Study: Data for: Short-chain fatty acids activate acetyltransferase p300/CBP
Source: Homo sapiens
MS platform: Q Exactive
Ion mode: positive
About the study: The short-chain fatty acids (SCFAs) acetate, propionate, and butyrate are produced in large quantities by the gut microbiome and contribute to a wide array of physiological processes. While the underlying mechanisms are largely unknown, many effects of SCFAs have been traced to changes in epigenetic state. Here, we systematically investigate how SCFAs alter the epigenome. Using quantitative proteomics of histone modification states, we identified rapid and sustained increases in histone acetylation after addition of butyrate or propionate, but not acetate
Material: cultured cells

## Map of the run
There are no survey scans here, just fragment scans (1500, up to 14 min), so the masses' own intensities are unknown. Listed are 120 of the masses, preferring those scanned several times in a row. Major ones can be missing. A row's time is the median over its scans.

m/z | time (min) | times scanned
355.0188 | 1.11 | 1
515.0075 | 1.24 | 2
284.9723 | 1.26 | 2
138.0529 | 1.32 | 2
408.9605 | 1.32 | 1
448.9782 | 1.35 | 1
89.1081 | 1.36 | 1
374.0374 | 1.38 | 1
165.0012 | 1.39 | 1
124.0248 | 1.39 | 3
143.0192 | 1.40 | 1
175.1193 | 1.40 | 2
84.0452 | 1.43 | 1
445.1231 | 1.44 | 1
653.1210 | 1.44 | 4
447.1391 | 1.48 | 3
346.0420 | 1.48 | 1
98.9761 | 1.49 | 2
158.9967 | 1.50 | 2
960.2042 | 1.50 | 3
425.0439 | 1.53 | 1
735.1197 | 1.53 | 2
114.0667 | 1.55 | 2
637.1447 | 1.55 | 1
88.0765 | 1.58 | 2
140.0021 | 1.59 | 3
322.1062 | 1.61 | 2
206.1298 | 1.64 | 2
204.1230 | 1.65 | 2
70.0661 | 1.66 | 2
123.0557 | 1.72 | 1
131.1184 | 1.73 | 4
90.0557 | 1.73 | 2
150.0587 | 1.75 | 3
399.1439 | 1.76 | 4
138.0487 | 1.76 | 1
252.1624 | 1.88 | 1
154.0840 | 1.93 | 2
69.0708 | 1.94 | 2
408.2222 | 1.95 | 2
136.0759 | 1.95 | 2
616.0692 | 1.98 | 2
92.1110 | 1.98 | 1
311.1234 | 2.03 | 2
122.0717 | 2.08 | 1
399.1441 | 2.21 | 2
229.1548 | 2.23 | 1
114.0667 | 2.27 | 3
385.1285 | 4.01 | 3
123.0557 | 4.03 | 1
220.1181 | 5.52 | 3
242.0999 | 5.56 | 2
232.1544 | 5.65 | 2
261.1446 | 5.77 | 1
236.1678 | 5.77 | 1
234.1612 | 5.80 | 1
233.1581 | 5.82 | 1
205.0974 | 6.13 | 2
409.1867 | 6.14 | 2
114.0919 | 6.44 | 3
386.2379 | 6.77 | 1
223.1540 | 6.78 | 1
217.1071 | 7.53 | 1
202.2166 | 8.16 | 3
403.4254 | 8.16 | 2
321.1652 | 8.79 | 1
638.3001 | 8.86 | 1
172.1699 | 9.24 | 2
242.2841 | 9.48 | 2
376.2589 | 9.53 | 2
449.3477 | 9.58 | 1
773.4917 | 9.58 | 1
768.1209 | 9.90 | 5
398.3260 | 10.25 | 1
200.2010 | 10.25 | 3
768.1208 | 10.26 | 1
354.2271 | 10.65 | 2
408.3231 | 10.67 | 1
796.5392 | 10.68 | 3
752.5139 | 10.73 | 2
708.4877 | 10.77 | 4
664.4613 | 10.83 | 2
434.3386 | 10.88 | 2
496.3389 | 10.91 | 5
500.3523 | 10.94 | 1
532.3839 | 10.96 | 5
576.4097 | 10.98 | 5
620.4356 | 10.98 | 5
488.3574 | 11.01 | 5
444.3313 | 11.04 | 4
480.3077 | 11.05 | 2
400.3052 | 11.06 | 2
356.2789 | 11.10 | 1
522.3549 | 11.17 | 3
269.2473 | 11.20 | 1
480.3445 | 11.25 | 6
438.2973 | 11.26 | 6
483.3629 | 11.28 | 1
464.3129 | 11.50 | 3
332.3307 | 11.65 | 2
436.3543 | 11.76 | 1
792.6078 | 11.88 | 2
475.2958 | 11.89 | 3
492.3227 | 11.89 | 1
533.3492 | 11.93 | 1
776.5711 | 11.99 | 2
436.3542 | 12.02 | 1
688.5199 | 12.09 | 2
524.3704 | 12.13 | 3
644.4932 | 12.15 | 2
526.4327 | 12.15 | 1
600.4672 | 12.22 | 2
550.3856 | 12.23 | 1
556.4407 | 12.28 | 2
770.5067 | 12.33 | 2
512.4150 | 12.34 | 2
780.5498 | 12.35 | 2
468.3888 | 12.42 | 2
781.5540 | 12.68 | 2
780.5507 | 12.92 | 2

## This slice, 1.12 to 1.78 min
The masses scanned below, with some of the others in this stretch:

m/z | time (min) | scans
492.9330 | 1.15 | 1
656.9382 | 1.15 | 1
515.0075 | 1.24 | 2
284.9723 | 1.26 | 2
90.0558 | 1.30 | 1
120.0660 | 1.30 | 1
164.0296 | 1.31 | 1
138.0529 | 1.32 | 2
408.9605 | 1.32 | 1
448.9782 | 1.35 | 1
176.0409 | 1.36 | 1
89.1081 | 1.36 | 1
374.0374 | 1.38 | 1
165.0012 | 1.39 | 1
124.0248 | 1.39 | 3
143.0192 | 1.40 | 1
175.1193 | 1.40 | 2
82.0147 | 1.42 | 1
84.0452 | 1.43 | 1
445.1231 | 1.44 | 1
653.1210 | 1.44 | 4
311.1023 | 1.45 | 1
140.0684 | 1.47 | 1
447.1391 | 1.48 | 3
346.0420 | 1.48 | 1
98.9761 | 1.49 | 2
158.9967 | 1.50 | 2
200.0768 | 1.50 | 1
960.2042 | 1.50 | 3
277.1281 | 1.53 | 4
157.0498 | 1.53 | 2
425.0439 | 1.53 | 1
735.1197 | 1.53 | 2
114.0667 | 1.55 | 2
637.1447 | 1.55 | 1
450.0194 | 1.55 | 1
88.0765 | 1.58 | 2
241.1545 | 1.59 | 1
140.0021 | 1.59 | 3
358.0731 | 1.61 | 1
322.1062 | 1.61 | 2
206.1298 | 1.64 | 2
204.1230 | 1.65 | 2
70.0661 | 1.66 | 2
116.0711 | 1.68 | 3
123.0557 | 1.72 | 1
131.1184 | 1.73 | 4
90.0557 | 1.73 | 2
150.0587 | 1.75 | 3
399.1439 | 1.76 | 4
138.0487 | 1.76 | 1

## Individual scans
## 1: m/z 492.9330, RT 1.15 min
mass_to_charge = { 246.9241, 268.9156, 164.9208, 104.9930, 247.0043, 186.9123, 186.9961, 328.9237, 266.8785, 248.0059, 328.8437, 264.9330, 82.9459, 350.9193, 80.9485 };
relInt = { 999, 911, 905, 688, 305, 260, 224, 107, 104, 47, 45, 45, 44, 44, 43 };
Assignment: Reads as inorganic or metal-containing ion.

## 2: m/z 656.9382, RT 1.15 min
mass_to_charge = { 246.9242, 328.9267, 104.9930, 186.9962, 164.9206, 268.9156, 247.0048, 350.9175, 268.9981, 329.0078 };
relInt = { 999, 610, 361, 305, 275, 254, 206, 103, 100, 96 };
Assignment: Reads as inorganic or metal-containing ion.

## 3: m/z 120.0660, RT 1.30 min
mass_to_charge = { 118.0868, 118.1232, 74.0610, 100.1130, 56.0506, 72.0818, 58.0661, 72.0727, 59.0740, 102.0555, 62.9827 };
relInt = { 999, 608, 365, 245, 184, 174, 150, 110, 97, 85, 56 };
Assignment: Likely formula C4H9NO3 ([M+H]+, ion C4H10NO3+). Much of the strong signal is not assigned to this ion.

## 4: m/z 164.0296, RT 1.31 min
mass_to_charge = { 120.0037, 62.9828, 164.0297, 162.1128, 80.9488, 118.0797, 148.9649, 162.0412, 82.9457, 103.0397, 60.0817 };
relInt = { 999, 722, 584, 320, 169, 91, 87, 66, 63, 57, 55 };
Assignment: Elutes with scan 3, and the two masses fit one molecule, C4H9NO3, as [M+H]+ there and [M+2Na-H]+ here. From this scan alone: No formula scored well. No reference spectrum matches.

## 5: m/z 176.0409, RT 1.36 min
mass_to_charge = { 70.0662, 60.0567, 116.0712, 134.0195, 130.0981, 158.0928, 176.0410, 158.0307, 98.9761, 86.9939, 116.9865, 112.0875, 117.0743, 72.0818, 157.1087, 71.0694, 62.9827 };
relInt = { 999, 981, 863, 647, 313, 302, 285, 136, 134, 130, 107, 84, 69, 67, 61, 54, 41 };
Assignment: Losses from the precursor: H2O to 158.0307. No formula scored well. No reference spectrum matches.

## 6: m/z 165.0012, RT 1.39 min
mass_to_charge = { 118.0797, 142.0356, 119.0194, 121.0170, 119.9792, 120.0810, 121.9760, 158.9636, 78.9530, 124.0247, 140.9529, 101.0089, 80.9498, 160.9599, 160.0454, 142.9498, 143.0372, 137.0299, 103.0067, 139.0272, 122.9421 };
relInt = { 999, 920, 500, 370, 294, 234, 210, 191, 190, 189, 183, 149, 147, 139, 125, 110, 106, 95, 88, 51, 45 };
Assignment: Losses from the precursor: CH3NO to 119.9792. No formula scored well. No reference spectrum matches.

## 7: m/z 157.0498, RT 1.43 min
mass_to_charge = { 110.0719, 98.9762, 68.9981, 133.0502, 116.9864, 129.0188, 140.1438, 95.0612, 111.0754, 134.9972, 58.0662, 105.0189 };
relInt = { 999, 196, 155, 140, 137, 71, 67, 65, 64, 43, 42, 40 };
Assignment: Tentative composition C7H9O4+. May be an in-source fragment. Much of the strong signal is not assigned to this ion.

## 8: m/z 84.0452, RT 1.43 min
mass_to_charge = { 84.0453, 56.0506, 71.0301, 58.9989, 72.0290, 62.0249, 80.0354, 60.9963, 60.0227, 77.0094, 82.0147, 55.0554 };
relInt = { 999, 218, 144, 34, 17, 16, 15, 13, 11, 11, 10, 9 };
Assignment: Losses from the precursor: CO to 56.0506. Small ions: 56.0506 C3H6N+. No formula scored well. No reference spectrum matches.

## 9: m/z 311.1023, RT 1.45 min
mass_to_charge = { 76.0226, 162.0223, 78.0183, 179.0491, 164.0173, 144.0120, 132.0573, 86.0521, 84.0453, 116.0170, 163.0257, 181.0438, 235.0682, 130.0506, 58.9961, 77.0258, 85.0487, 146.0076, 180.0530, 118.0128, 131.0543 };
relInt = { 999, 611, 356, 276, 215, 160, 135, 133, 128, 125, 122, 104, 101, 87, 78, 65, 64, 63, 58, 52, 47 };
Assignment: Small ions: 130.0506 C5H8NO3+, 84.0453 C4H6NO+. No formula scored well. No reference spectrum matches.

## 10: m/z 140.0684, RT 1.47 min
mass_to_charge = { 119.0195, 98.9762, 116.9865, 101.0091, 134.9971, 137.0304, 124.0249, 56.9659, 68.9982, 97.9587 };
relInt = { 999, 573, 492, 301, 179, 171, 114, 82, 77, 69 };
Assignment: Tentative composition C5H11NNaO2+. Another ion of the same compound would help confirm this. Much of the strong signal is not assigned to this ion.

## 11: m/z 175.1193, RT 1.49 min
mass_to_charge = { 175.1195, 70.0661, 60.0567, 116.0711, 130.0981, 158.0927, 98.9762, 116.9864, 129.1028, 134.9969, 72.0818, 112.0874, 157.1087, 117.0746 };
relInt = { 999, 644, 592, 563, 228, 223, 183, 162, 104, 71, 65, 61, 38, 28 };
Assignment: Neutral formula C6H14N4O2 ([M+H]+); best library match Arginine, SMILES N=C(N)NCCCC(N)C(=O)O.
Peak assignments: 175.1195 precursor; 158.0927 C6H12N3O2+ (NH3 lost); 157.1087 C6H13N4O+ (H2O lost); 130.0981 C5H12N3O+ (CH3NO lost); 116.0711 C5H10NO2+ (*CCCC(N)C(=O)O); 112.0874 C5H10N3+ (CH5NO2 lost); 72.0818 C4H10N+ (C2H5N3O2 lost); 70.0661 C4H8N+ (C2H7N3O2 lost)

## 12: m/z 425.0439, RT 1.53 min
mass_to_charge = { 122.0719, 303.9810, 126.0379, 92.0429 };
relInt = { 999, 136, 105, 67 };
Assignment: The ion is C12H19N4O7P2S+.
Peak assignments: 126.0379 C6H8NS+; 122.0719 C6H8N3+

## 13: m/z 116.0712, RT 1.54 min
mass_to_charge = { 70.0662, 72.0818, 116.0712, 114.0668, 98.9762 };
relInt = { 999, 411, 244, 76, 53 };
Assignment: The ion is C5H10NO2+. May be an in-source fragment.
Peak assignments: 72.0818 C4H10N+ (CO2 lost); 70.0662 C4H8N+ (CH2O2 lost)

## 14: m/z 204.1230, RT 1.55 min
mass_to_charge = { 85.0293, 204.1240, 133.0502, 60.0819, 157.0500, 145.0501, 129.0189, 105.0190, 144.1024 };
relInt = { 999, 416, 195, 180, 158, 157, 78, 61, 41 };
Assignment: The ion is C9H18NO4+.
Possible structures for C9H18NO4 [M+H]+ (probability): Acetylcarnitine, CC(=O)OC(CC(=O)O)C[N+](C)(C)C (23%); other (77%)
Peak assignments: 204.1240 precursor; 145.0501 C6H9O4+ (C3H9N lost); 144.1024 C7H14NO2+ (C2H4O2 lost); 133.0502 C5H9O4+ (C4H9N lost); 105.0190 C3H5O4+ (C6H13N lost); 85.0293 C4H5O2+ (C5H13NO2 lost); 60.0819 C3H10N+ (C6H8O4 lost)

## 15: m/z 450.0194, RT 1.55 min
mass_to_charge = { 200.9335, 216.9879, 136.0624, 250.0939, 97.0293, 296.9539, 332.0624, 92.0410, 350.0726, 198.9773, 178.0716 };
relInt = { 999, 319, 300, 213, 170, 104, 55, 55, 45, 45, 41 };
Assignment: Adenosine 5'-diphosphate, C10H15N5O10P2, [M+Na]+, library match (level 2). SMILES Nc1ncnc2c1ncn2C1OC(COP(=O)(O)OP(=O)(O)O)C(O)C1O.
Peak assignments: 198.9773 C5H5NaO5P+; 136.0624 C5H6N5+ protonated adenine; 97.0293 C5H5O2+

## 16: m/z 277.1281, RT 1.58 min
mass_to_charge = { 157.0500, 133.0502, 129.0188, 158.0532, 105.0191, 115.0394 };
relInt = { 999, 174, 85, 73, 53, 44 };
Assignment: [M+H]+ of Triethyl citrate (C12H20O7); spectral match. CCOC(=O)CC(O)(CC(=O)OCC)C(=O)OCC.
Peak assignments: 157.0500 C7H9O4+ (C5H12O3 lost); 133.0502 C5H9O4+ (C7H12O3 lost); 129.0188 C5H5O4+ (C7H16O3 lost); 115.0394 C5H7O3+ (C7H14O4 lost); 105.0191 C3H5O4+ (C9H16O3 lost)

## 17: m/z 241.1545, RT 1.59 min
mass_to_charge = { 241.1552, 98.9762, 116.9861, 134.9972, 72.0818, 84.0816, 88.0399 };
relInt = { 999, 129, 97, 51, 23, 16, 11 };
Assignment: Small ions: 88.0399 C3H6NO2+, 84.0816 C5H10N+, 72.0818 C4H10N+. No formula scored well. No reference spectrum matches.

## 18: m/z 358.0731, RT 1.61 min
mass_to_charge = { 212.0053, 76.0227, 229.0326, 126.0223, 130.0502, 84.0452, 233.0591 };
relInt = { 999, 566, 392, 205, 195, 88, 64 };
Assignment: Likely formula C10H19N3O7S2 ([M+H]+, ion C10H20N3O7S2+).
Possible structures for C10H19N3O7S2 [M+H]+ (probability): NC(CCC(=O)NC(CS)C(=O)NCCS(=O)(=O)O)C(=O)O (in silico) (22%); other (78%)
Peak assignments: 233.0591 C8H13N2O4S+ (C2H7NO3S lost); 229.0326 C5H13N2O4S2+ (C5H7NO3 lost); 212.0053 C5H10NO4S2+ (C5H10N2O3 lost); 130.0502 C5H8NO3+; 126.0223 C2H8NO3S+; 84.0452 C4H6NO+; 76.0227 C2H6NS+

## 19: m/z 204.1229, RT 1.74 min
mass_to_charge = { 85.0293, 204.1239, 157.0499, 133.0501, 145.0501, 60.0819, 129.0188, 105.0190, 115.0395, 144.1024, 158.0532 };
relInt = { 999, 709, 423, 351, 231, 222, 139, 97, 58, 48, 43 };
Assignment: The ion is C9H18NO4+.
Possible structures for C9H18NO4 [M+H]+ (probability): Acetylcarnitine, CC(=O)OC(CC(=O)O)C[N+](C)(C)C (23%); other (77%)
Peak assignments: 204.1239 precursor; 145.0501 C6H9O4+ (C3H9N lost); 144.1024 C7H14NO2+ (C2H4O2 lost); 133.0501 C5H9O4+ (C4H9N lost); 115.0395 C5H7O3+ (C4H11NO lost); 105.0190 C3H5O4+ (C6H13N lost); 85.0293 C4H5O2+ (C5H13NO2 lost); 60.0819 C3H10N+ (C6H8O4 lost)

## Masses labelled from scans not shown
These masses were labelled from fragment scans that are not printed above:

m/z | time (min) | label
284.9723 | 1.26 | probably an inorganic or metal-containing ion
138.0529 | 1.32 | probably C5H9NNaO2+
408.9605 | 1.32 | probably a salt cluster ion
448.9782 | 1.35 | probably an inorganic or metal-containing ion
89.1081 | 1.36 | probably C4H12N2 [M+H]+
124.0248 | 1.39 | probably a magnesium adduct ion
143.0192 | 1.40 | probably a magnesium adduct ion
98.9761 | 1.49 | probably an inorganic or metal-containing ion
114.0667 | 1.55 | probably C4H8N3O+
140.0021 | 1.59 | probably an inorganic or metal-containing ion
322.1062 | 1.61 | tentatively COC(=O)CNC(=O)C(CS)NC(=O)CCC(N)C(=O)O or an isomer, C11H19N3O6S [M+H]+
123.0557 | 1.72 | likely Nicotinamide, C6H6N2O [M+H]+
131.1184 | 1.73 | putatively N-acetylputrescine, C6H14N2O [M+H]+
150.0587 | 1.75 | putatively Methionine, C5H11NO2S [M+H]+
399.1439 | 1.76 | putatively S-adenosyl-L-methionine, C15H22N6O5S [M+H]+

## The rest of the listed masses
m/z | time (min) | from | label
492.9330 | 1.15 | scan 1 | probably an inorganic or metal-containing ion
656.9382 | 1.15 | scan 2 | probably an inorganic or metal-containing ion
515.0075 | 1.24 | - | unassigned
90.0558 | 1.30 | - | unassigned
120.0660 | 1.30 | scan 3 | probably C4H9NO3 [M+H]+ (the spectrum may be mixed)
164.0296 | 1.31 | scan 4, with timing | probably [M+2Na-H]+ of the molecule that gives 120.0660 (C4H9NO3)
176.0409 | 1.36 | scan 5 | unassigned
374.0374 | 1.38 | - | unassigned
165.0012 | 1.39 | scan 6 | unassigned
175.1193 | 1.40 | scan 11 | putatively Arginine, C6H14N4O2 [M+H]+
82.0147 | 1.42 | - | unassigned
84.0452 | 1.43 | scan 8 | unassigned
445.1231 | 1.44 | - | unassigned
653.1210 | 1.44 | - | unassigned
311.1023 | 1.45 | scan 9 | unassigned
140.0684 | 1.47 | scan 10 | tentatively C5H11NNaO2+ (the spectrum may be mixed)
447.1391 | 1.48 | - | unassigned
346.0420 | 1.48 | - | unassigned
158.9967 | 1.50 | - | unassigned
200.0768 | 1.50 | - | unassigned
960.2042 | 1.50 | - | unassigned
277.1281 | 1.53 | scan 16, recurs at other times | putatively Triethyl citrate, C12H20O7 [M+H]+, usually a lab contaminant (perhaps background, or a peak's tail)
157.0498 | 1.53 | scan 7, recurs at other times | tentatively C7H9O4+ (the spectrum may be mixed) (perhaps background, or a peak's tail)
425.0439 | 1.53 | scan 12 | C12H19N4O7P2S+
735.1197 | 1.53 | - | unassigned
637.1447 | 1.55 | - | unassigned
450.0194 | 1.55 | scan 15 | putatively Adenosine 5'-diphosphate, C10H15N5O10P2 [M+Na]+
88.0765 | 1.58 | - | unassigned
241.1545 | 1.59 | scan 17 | unassigned
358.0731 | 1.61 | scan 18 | probably C10H19N3O7S2 [M+H]+
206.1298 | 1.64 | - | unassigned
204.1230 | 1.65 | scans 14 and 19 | C9H18NO4+
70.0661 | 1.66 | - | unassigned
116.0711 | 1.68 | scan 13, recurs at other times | C5H10NO2+ (perhaps background, or a peak's tail)
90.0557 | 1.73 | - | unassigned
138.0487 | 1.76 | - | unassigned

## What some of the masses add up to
- At 1.30 min, 2 masses probably come from one molecule, C4H9NO3: 120.0660 [M+H]+ and 164.0296 [M+2Na-H]+.